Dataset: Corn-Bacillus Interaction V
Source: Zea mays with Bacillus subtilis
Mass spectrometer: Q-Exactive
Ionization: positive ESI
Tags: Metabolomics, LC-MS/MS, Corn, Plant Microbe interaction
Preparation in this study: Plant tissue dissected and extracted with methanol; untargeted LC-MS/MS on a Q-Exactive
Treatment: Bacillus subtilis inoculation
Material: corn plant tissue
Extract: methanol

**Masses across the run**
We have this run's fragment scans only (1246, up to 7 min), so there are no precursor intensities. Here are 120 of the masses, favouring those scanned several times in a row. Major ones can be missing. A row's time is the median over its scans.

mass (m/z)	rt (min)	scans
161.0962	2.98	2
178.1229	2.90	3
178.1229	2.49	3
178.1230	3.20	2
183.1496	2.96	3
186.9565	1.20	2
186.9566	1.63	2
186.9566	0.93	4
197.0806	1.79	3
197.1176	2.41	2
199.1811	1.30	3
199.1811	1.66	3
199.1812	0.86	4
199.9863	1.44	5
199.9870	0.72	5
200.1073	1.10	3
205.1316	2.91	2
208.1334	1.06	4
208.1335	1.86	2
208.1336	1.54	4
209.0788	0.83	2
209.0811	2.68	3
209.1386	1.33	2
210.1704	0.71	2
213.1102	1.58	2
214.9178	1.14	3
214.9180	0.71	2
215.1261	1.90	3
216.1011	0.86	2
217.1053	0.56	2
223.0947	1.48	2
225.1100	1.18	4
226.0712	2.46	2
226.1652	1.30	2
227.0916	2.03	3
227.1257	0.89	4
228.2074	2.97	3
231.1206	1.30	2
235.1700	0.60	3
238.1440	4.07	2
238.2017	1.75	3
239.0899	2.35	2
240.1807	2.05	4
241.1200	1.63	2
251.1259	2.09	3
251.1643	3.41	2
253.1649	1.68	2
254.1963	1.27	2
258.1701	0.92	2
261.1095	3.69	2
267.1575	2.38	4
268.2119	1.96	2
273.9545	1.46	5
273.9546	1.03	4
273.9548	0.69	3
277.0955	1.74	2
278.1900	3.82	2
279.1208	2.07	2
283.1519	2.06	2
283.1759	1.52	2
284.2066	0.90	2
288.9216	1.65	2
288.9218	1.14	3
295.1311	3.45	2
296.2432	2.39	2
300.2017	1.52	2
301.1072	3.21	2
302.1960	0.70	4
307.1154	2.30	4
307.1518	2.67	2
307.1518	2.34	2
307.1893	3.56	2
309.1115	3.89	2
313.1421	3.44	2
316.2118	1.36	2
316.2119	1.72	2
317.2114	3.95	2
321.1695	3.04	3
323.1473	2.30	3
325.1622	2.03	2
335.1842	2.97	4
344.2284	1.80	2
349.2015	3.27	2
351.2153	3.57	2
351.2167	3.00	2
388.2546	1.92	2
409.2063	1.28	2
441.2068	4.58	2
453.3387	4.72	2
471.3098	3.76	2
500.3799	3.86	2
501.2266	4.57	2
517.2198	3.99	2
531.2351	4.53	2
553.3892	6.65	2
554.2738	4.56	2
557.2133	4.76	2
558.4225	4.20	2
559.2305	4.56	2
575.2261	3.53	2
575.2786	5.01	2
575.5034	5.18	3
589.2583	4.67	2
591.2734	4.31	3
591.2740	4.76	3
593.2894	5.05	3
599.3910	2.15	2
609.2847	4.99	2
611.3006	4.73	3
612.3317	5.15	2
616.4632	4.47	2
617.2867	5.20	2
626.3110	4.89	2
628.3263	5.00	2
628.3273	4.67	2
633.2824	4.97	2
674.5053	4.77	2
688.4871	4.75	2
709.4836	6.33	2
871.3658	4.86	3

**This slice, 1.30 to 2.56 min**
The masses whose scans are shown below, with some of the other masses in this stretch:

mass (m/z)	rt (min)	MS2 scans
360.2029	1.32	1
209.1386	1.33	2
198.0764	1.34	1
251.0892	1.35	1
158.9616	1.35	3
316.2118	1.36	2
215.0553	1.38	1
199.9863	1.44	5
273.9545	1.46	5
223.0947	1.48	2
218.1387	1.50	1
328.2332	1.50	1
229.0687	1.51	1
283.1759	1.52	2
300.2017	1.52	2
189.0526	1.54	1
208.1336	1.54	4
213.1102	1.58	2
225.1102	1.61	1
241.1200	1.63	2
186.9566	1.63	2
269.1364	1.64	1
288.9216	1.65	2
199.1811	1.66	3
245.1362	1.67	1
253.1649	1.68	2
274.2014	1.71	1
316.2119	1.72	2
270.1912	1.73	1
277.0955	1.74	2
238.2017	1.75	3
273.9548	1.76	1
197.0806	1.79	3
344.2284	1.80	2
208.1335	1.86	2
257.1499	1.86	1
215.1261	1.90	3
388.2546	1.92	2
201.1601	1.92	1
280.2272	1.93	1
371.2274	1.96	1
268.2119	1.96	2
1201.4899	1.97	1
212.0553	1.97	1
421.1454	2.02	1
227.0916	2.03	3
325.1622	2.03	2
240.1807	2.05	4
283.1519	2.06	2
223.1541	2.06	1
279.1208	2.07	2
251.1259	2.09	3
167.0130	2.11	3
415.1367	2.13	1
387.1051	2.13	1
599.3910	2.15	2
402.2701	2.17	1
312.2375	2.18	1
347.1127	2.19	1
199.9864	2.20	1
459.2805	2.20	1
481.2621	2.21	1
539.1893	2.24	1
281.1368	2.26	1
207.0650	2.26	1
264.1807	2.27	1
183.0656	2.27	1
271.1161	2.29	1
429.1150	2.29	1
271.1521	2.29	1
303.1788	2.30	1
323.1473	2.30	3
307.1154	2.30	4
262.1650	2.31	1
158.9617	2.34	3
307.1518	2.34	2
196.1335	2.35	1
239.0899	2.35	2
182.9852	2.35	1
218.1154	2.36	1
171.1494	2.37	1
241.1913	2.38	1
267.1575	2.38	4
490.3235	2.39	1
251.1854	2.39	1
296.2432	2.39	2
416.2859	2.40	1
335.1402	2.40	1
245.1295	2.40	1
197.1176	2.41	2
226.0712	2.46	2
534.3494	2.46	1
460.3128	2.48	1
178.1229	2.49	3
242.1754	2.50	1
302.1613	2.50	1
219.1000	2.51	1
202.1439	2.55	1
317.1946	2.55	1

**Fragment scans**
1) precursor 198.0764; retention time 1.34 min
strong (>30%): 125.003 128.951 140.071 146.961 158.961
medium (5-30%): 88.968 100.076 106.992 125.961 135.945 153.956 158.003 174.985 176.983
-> Tentative composition C9H12NO4+. This scan alone may not settle the call. Some main peaks are unassigned, so the spectrum may be mixed.

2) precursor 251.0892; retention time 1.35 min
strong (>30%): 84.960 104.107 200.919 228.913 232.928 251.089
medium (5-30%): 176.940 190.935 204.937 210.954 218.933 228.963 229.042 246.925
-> Tentative composition C11H16NaO5+. Another ion of the same compound would help confirm this. Some main peaks are unassigned, so the spectrum may be mixed.

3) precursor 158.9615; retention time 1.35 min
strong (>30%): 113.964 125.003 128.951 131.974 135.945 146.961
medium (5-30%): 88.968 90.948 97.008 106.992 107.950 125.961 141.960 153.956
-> Reads as salt cluster ion. Confidence 0.80.

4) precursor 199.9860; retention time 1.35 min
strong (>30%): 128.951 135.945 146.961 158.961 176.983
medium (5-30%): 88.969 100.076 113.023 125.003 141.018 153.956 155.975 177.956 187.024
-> Reads as inorganic or metal-containing ion. Confidence 0.80.

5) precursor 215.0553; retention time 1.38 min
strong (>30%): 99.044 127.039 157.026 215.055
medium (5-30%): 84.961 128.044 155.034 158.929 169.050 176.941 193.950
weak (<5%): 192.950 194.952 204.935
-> Likely formula C9H10O6 ([M+H]+, ion C9H11O6+). Confidence 0.92.
Peak formulas, by exact mass:
- 215.055: C9H11O6+ (precursor)
- 169.050: C8H9O4+ (loss of CH2O2)
- 155.034: C7H7O4+ (loss of C2H4O2)
- 127.039: C6H7O3+ (loss of C3H4O3)
- 99.044: C5H7O2+

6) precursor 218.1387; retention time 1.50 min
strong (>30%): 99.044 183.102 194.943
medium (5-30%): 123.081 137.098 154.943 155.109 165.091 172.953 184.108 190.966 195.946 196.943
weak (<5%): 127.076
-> Likely formula C10H16O4 ([M+NH4]+, ion C10H20NO4+). This scan alone may not settle the call. Confidence 0.93.
Peak formulas, by exact mass:
- 183.102: C10H15O3+ (loss of H2O + NH3)
- 165.091: C10H13O2+ (loss of 2 H2O + NH3)
- 123.081: C8H11O+
- 99.044: C5H7O2+

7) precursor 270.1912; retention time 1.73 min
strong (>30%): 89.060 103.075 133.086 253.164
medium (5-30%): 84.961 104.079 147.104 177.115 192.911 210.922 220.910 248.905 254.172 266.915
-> Ion formula C11H28NO6+; adduct and structure open. Confidence 1.00. Likely class: Organooxygen compounds.
Peak formulas, by exact mass:
- 253.164: C11H25O6+ (loss of NH3)
- 133.086: C6H13O3+
- 103.075: C5H11O2+
- 89.060: C4H9O2+

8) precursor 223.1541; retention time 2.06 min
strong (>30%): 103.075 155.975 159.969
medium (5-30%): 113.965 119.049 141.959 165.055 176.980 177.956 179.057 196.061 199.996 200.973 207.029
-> [M+H]+ of C10H22O5; probably Tetraglyme, COCCOCCOCCOCCOC or a near isomer. Some main peaks are unassigned, so the spectrum may be mixed.

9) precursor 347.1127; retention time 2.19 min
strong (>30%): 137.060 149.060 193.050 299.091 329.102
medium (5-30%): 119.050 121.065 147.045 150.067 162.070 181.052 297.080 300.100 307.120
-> Ion formula C18H19O7+; adduct and structure open. Confidence 1.00.
Chance of each structure:
- guaiacylglycerol-beta-vanillic acid ether, COc1cc(C(O)C(CO)Oc2ccc(C(=O)O)cc2OC)ccc1O as [M+H-H2O]+: 27%
- COc1cc(C2Oc3cc(C=O)cc(OC)c3OC2CO)ccc1O as [M+H]+: 5%
- COc1cc(C2Oc3c(OC)cc(C(=O)O)cc3C2CO)ccc1O as [M+H]+: 5%
- other: 63%
Peak formulas, by exact mass:
- 329.102: C18H17O6+ (loss of H2O)
- 300.100: C17H16O5+•
- 299.091: C17H15O5+ (loss of CH4O2)
- 193.050: C10H9O4+
- 150.067: C9H10O2+•
- 149.060: C9H9O2+
- 137.060: C8H9O2+
- 121.065: C8H9O+

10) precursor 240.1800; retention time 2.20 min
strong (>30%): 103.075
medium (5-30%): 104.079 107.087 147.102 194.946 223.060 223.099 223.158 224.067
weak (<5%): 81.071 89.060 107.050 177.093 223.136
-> Comes out with scan 8, and together they fit one molecule, C10H22O5, as [M+H]+ there and [M+NH4]+ here. Likely Tetraglyme, COCCOCCOCCOCCOC (C10H22O5, [M+NH4]+). Confidence 0.85. Likely class: Organooxygen compounds.
Chance of each structure for C10H22O5 [M+NH4]+:
- Tetraglyme, COCCOCCOCCOCCOC: 85%
- other: 15%
Peak formulas, by exact mass:
- 147.102: C7H15O3+
- 103.075: C5H11O2+

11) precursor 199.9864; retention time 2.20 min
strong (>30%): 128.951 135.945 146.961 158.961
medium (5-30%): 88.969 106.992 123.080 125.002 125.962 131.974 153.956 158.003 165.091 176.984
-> Reads as inorganic or metal-containing ion. Confidence 0.80.

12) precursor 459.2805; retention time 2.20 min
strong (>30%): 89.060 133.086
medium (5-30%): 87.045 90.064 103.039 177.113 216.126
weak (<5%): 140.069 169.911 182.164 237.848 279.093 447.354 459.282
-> [M+H]+ of C20H42O11: decaethylene glycol, OCCOCCOCCOCCOCCOCCOCCOCCOCCOCCO. Confidence 0.90. Likely class: Organooxygen compounds.
Chance of each structure for C20H42O11 [M+H]+:
- decaethylene glycol, OCCOCCOCCOCCOCCOCCOCCOCCOCCOCCO: 90%
- other: 10%
Peak formulas, by exact mass:
- 459.282: C20H43O11+ (precursor)
- 177.113: C8H17O4+
- 133.086: C6H13O3+
- 103.039: C4H7O3+
- 89.060: C4H9O2+
- 87.045: C4H7O2+

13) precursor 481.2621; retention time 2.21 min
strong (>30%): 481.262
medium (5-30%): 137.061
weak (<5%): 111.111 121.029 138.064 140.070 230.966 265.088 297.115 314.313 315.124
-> Appears at about the same time as scan 12, and the two masses fit one molecule, C20H42O11, as [M+H]+ there and [M+Na]+ here. That would make the ion C20H42NaO11+.

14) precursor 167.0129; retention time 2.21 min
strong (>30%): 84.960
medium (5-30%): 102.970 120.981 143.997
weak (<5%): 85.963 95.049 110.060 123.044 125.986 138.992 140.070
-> Likely calcium adduct ion: CaC5H7N2O2+. Confidence 0.89.

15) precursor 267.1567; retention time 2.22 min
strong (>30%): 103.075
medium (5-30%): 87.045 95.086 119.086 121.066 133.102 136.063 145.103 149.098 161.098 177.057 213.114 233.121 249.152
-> By mass alone: 103.075 C5H11O2+.

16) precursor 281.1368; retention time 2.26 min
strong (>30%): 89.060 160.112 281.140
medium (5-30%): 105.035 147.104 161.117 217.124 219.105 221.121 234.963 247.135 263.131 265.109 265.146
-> By mass alone: 160.112 C11H14N+, 89.060 C4H9O2+.

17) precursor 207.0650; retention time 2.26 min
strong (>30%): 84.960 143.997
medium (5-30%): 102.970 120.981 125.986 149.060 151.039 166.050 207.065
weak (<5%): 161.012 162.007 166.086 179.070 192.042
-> Likely calcium adduct ion: CaC5H15N2O4+. Confidence 0.87.

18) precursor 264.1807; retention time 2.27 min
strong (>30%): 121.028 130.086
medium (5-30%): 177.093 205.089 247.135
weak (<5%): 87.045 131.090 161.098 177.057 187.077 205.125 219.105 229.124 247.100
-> Tentative composition C12H26NO5+. Confidence 0.61.
Peak formulas, by exact mass:
- 130.086: C6H12NO2+
- 121.028: C7H5O2+

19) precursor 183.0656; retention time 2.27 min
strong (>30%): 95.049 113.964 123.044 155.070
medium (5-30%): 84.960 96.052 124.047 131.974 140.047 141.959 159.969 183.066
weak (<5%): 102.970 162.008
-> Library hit: Syringaldehyde; C9H10O4; [M+H]+; COc1cc(C=O)cc(OC)c1O. Belongs to Benzenoids / Phenols.
Peak formulas, by exact mass:
- 183.066: C9H11O4+ (precursor)
- 155.070: C8H11O3+ (loss of CO)
- 140.047: C7H8O3+•
- 123.044: C7H7O2+ (loss of C2H4O2)
- 95.049: C6H7O+ (loss of C3H4O3)

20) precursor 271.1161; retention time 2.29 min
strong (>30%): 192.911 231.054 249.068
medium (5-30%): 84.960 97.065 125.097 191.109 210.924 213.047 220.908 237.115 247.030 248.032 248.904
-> Reads as inorganic or metal-containing ion. This scan alone may not settle the call. Confidence 0.78.

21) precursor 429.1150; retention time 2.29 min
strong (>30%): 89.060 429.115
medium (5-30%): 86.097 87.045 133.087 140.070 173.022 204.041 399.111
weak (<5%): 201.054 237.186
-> By mass alone: 89.060 C4H9O2+, 86.097 C5H12N+.

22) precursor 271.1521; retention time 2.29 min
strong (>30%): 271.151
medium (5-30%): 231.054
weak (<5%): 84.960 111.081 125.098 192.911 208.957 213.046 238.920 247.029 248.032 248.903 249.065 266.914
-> Reads as inorganic or metal-containing ion. This scan alone may not settle the call. Confidence 0.78.

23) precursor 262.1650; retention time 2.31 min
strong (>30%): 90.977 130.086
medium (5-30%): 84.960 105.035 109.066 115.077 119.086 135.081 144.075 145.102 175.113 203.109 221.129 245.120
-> Tentative composition C12H24NO5+. Confidence 0.51.
Peak formulas, by exact mass:
- 145.102: C11H13+
- 135.081: C9H11O+
- 130.086: C6H12NO2+
- 119.086: C9H11+
- 109.066: C7H9O+

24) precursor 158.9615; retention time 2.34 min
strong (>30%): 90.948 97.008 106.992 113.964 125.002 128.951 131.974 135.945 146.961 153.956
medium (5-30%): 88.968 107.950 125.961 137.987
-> Reads as salt cluster ion. Confidence 0.80.

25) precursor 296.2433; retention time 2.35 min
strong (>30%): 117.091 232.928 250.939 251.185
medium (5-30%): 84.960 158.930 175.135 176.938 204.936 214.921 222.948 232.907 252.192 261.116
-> Reads as inorganic or metal-containing ion. This scan alone may not settle the call. Confidence 0.78.

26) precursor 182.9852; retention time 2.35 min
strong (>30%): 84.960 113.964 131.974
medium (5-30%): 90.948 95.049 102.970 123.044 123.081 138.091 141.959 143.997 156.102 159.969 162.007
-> Reads as inorganic or metal-containing ion. Confidence 0.80.

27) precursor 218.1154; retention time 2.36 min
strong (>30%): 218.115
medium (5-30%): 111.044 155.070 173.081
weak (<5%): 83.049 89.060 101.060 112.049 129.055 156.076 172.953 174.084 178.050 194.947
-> Likely formula C11H17NO2 ([M+Na]+, ion C11H17NNaO2+). Confidence 0.78.
Peak formulas, by exact mass:
- 218.115: C11H17NNaO2+ (precursor)
- 173.081: C9H12NNaO+•
- 129.055: C7H8NNa+•
- 111.044: C6H7O2+
- 101.060: C5H9O2+
- 83.049: C5H7O+

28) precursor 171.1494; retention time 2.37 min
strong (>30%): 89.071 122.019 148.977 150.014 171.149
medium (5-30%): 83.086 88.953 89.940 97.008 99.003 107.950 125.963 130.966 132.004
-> Ion formula C9H19N2O+; adduct and structure open. Another ion of the same compound would help confirm this. Some main peaks are unassigned, so the spectrum may be mixed.

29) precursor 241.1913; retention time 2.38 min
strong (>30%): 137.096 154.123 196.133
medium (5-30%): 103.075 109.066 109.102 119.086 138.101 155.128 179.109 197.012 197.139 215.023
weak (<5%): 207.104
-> Likely formula C13H21NO2 ([M+NH4]+, ion C13H25N2O2+). Confidence 0.79.
Peak formulas, by exact mass:
- 196.133: C11H18NO2+ (loss of C2H7N)
- 154.123: C9H16NO+ (loss of C4H9NO)
- 137.096: C9H13O+
- 119.086: C9H11+
- 109.102: C8H13+
- 103.075: C5H11O2+

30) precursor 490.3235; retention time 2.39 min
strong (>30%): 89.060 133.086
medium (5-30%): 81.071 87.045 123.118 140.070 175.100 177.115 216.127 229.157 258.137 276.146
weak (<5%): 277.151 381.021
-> Ion formula C21H48NO11+; adduct and structure open. Confidence 0.95. Likely class: Organooxygen compounds. This scan alone may not settle the call.
Peak formulas, by exact mass:
- 177.115: C11H15NO+•
- 133.086: C6H13O3+
- 123.118: C9H15+
- 89.060: C4H9O2+
- 87.045: C4H7O2+
- 81.071: C6H9+

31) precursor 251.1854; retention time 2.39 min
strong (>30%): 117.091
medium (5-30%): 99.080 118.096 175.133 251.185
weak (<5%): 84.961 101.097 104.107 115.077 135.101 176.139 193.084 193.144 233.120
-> Likely formula C12H26O5 ([M+H]+, ion C12H27O5+). Confidence 0.98. Likely class: Organooxygen compounds.
Chance of each structure for C12H26O5 [M+H]+:
- CC(O)COCC(C)OC(C)COCC(C)O: 29%
- Tetrapropylene glycol, CC(O)COC(C)COC(C)COC(C)CO: 18%
- CC(O)COC(C)COCC(C)OCC(C)O: 17%
- 1-[2-[2-(2-hydroxypropoxy)propoxy]propoxy]propan-2-ol, CC(O)COCC(C)OCC(C)OCC(C)O: 9%
- 3-[3-[3-(3-hydroxypropoxy)propoxy]propoxy]propan-1-ol, OCCCOCCCOCCCOCCCO: 9%
- other: 18%
Peak formulas, by exact mass:
- 251.185: C12H27O5+ (precursor)
- 175.133: C9H19O3+ (loss of C3H8O2)
- 117.091: C6H13O2+
- 99.080: C6H11O+

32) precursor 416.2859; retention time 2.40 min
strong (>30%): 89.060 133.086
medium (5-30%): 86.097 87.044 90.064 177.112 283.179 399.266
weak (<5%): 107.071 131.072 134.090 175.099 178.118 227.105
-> Likely formula C18H38O9 ([M+NH4]+, ion C18H42NO9+). Confidence 0.81. Likely class: Organooxygen compounds.
Chance of each structure for C18H38O9 [M+NH4]+:
- 3,6,9,12,15,18,21,24-octaoxahexacosan-1-ol, CCOCCOCCOCCOCCOCCOCCOCCOCCO: 41%
- other: 59%
Peak formulas, by exact mass:
- 177.112: C8H17O4+
- 133.086: C6H13O3+
- 89.060: C4H9O2+
- 87.044: C4H7O2+

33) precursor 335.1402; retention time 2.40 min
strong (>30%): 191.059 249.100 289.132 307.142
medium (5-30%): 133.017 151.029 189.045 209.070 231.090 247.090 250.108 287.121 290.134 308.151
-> Likely calcium adduct ion: CaC17H24N2ONa+. Confidence 0.54.

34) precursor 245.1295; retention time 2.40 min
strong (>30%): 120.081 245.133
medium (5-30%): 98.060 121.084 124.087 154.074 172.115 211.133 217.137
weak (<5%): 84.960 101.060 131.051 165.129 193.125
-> By mass alone: 124.087 C6H10N3+, 120.081 C8H10N+, 98.060 C5H8NO+. Tentative formulas, best first: C14H17N2O2+ 0.20. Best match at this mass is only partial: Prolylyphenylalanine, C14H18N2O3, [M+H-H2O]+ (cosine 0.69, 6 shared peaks).

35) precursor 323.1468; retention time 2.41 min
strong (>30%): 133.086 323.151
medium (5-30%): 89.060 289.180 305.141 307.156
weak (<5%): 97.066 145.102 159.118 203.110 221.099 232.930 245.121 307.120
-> By mass alone: 133.086 C6H13O3+, 89.060 C4H9O2+.

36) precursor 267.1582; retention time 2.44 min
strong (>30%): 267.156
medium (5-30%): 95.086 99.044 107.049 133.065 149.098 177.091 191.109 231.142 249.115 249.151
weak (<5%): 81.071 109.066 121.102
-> By mass alone: 107.049 C7H7O+, 99.044 C5H7O2+.

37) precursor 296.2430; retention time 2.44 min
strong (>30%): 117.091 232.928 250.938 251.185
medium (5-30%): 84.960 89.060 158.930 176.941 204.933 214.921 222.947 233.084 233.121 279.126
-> Reads as inorganic or metal-containing ion. This scan alone may not settle the call. Confidence 0.78.

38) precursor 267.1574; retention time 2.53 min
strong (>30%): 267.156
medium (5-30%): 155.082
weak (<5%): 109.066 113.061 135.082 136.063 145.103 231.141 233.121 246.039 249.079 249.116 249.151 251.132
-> Tentative composition C13H24NaO4+. This spectrum alone may not be enough to confirm it.

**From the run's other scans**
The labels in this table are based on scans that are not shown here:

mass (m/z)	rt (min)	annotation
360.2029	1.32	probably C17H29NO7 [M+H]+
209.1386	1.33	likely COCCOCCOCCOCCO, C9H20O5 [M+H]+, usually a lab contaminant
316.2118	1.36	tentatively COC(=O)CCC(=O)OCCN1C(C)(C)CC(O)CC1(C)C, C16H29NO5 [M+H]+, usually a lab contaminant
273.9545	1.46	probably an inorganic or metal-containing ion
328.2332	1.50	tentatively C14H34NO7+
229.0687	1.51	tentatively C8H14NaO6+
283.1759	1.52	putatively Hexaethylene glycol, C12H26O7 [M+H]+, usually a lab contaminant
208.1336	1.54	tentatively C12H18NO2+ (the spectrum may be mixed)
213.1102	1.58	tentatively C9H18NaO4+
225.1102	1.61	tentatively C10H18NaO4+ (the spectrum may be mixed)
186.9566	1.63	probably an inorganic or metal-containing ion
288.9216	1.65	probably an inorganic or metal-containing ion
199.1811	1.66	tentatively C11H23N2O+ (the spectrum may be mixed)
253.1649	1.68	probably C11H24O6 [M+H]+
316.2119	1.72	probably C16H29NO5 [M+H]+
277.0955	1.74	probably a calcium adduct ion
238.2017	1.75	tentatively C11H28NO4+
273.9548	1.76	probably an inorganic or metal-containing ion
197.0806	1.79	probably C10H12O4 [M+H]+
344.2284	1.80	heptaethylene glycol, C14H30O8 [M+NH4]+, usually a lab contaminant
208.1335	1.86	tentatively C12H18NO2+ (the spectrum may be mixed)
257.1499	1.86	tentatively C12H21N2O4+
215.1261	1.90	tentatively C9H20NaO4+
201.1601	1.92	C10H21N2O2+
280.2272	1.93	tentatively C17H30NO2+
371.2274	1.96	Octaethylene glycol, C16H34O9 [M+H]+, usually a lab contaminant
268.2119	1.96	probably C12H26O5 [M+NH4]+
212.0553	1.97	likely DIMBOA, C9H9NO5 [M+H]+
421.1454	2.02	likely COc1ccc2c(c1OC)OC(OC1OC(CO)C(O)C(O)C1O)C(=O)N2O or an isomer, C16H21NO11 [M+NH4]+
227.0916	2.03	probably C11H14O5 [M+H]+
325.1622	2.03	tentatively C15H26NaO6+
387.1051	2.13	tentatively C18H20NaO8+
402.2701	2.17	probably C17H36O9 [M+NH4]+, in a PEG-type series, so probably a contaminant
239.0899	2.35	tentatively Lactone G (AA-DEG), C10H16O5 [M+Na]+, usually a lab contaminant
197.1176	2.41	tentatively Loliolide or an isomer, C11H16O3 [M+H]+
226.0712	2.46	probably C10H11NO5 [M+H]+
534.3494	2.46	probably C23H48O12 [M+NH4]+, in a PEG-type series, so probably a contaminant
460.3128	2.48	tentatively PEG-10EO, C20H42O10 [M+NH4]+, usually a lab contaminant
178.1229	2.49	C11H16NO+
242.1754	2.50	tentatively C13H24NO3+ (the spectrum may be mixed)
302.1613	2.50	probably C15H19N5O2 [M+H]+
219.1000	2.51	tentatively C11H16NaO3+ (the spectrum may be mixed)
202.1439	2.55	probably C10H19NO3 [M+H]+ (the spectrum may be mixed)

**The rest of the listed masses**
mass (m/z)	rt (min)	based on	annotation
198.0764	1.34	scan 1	tentatively C9H12NO4+ (the spectrum may be mixed)
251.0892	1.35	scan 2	tentatively C11H16NaO5+ (the spectrum may be mixed)
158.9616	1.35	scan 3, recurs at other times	probably a salt cluster ion (perhaps background, or a peak's tail)
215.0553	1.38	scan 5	probably C9H10O6 [M+H]+
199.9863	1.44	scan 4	probably an inorganic or metal-containing ion
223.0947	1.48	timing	probably [M+Na]+ of the molecule that gives 218.1387 (C10H16O4)
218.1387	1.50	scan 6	probably C10H16O4 [M+NH4]+
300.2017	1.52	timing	probably [M+NH4]+ of the molecule that gives 283.1759 (putatively Hexaethylene glycol), usually a lab contaminant
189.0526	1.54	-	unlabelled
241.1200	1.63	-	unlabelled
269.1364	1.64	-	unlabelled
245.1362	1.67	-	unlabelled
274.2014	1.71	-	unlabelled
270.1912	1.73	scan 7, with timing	probably [M+NH4]+ of the molecule that gives 253.1649 (C11H24O6)
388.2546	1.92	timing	probably [M+NH4]+ of the molecule that gives 371.2274 (Octaethylene glycol), usually a lab contaminant
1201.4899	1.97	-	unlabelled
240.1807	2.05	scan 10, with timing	probably [M+NH4]+ of the molecule that gives 223.1541 (likely Tetraglyme or an isomer), usually a lab contaminant
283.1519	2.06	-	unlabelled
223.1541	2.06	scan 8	likely Tetraglyme or an isomer, C10H22O5 [M+H]+ (the spectrum may be mixed), usually a lab contaminant
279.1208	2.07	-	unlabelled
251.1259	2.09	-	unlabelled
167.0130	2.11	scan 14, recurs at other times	probably a calcium adduct ion (perhaps background, or a peak's tail)
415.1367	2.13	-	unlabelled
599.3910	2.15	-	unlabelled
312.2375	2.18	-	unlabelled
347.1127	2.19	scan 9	C18H19O7+
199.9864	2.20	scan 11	probably an inorganic or metal-containing ion
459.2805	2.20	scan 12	decaethylene glycol, C20H42O11 [M+H]+, usually a lab contaminant
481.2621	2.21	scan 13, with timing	probably [M+Na]+ of the molecule that gives 459.2805 (decaethylene glycol), usually a lab contaminant
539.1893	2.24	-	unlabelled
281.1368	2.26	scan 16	unlabelled
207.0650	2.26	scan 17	probably a calcium adduct ion
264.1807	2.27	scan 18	tentatively C12H26NO5+
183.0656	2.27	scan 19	putatively Syringaldehyde, C9H10O4 [M+H]+
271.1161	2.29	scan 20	probably an inorganic or metal-containing ion
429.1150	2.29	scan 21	unlabelled
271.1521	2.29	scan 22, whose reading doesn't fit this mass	unlabelled
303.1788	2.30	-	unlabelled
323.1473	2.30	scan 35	unlabelled
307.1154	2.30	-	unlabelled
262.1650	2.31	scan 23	tentatively C12H24NO5+
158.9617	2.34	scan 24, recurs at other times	probably a salt cluster ion (perhaps background, or a peak's tail)
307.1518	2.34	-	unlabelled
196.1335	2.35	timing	probably [M+H]+ of the molecule that gives 218.1154 (C11H17NO2)
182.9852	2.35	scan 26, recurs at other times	probably an inorganic or metal-containing ion (perhaps background, or a peak's tail)
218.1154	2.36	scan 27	probably C11H17NO2 [M+Na]+
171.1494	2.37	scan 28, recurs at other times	probably C9H19N2O+ (the spectrum may be mixed) (perhaps background, or a peak's tail)
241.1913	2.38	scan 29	probably C13H21NO2 [M+NH4]+
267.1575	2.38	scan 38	tentatively C13H24NaO4+
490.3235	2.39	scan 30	probably C21H48NO11+, in a PEG-type series, so probably a contaminant
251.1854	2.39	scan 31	probably C12H26O5 [M+H]+
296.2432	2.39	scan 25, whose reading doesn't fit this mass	unlabelled
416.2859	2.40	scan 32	probably C18H38O9 [M+NH4]+
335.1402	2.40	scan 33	probably a calcium adduct ion
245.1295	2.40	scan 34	unlabelled
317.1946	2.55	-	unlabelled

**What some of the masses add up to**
- At 1.50 min, 2 masses probably come from one molecule, C10H16O4: 218.1387 [M+NH4]+ and 223.0947 [M+Na]+.
- At 1.52 min, 2 masses probably come from one molecule, putatively Hexaethylene glycol (C12H26O7), usually a lab contaminant: 283.1759 [M+H]+ and 300.2017 [M+NH4]+.
- At 1.68 min, 2 masses probably come from one molecule, C11H24O6: 253.1649 [M+H]+ and 270.1912 [M+NH4]+.
- At 1.96 min, 2 masses probably come from one molecule, Octaethylene glycol (C16H34O9), usually a lab contaminant: 371.2274 [M+H]+ and 388.2546 [M+NH4]+.
- At 2.06 min, 2 masses probably come from one molecule, likely Tetraglyme or an isomer (C10H22O5), usually a lab contaminant: 223.1541 [M+H]+ and 240.1807 [M+NH4]+.
- At 2.20 min, 2 masses probably come from one molecule, decaethylene glycol (C20H42O11), usually a lab contaminant: 459.2805 [M+H]+ and 481.2621 [M+Na]+.
- At 2.36 min, 2 masses probably come from one molecule, C11H17NO2: 218.1154 [M+Na]+ and 196.1335 [M+H]+.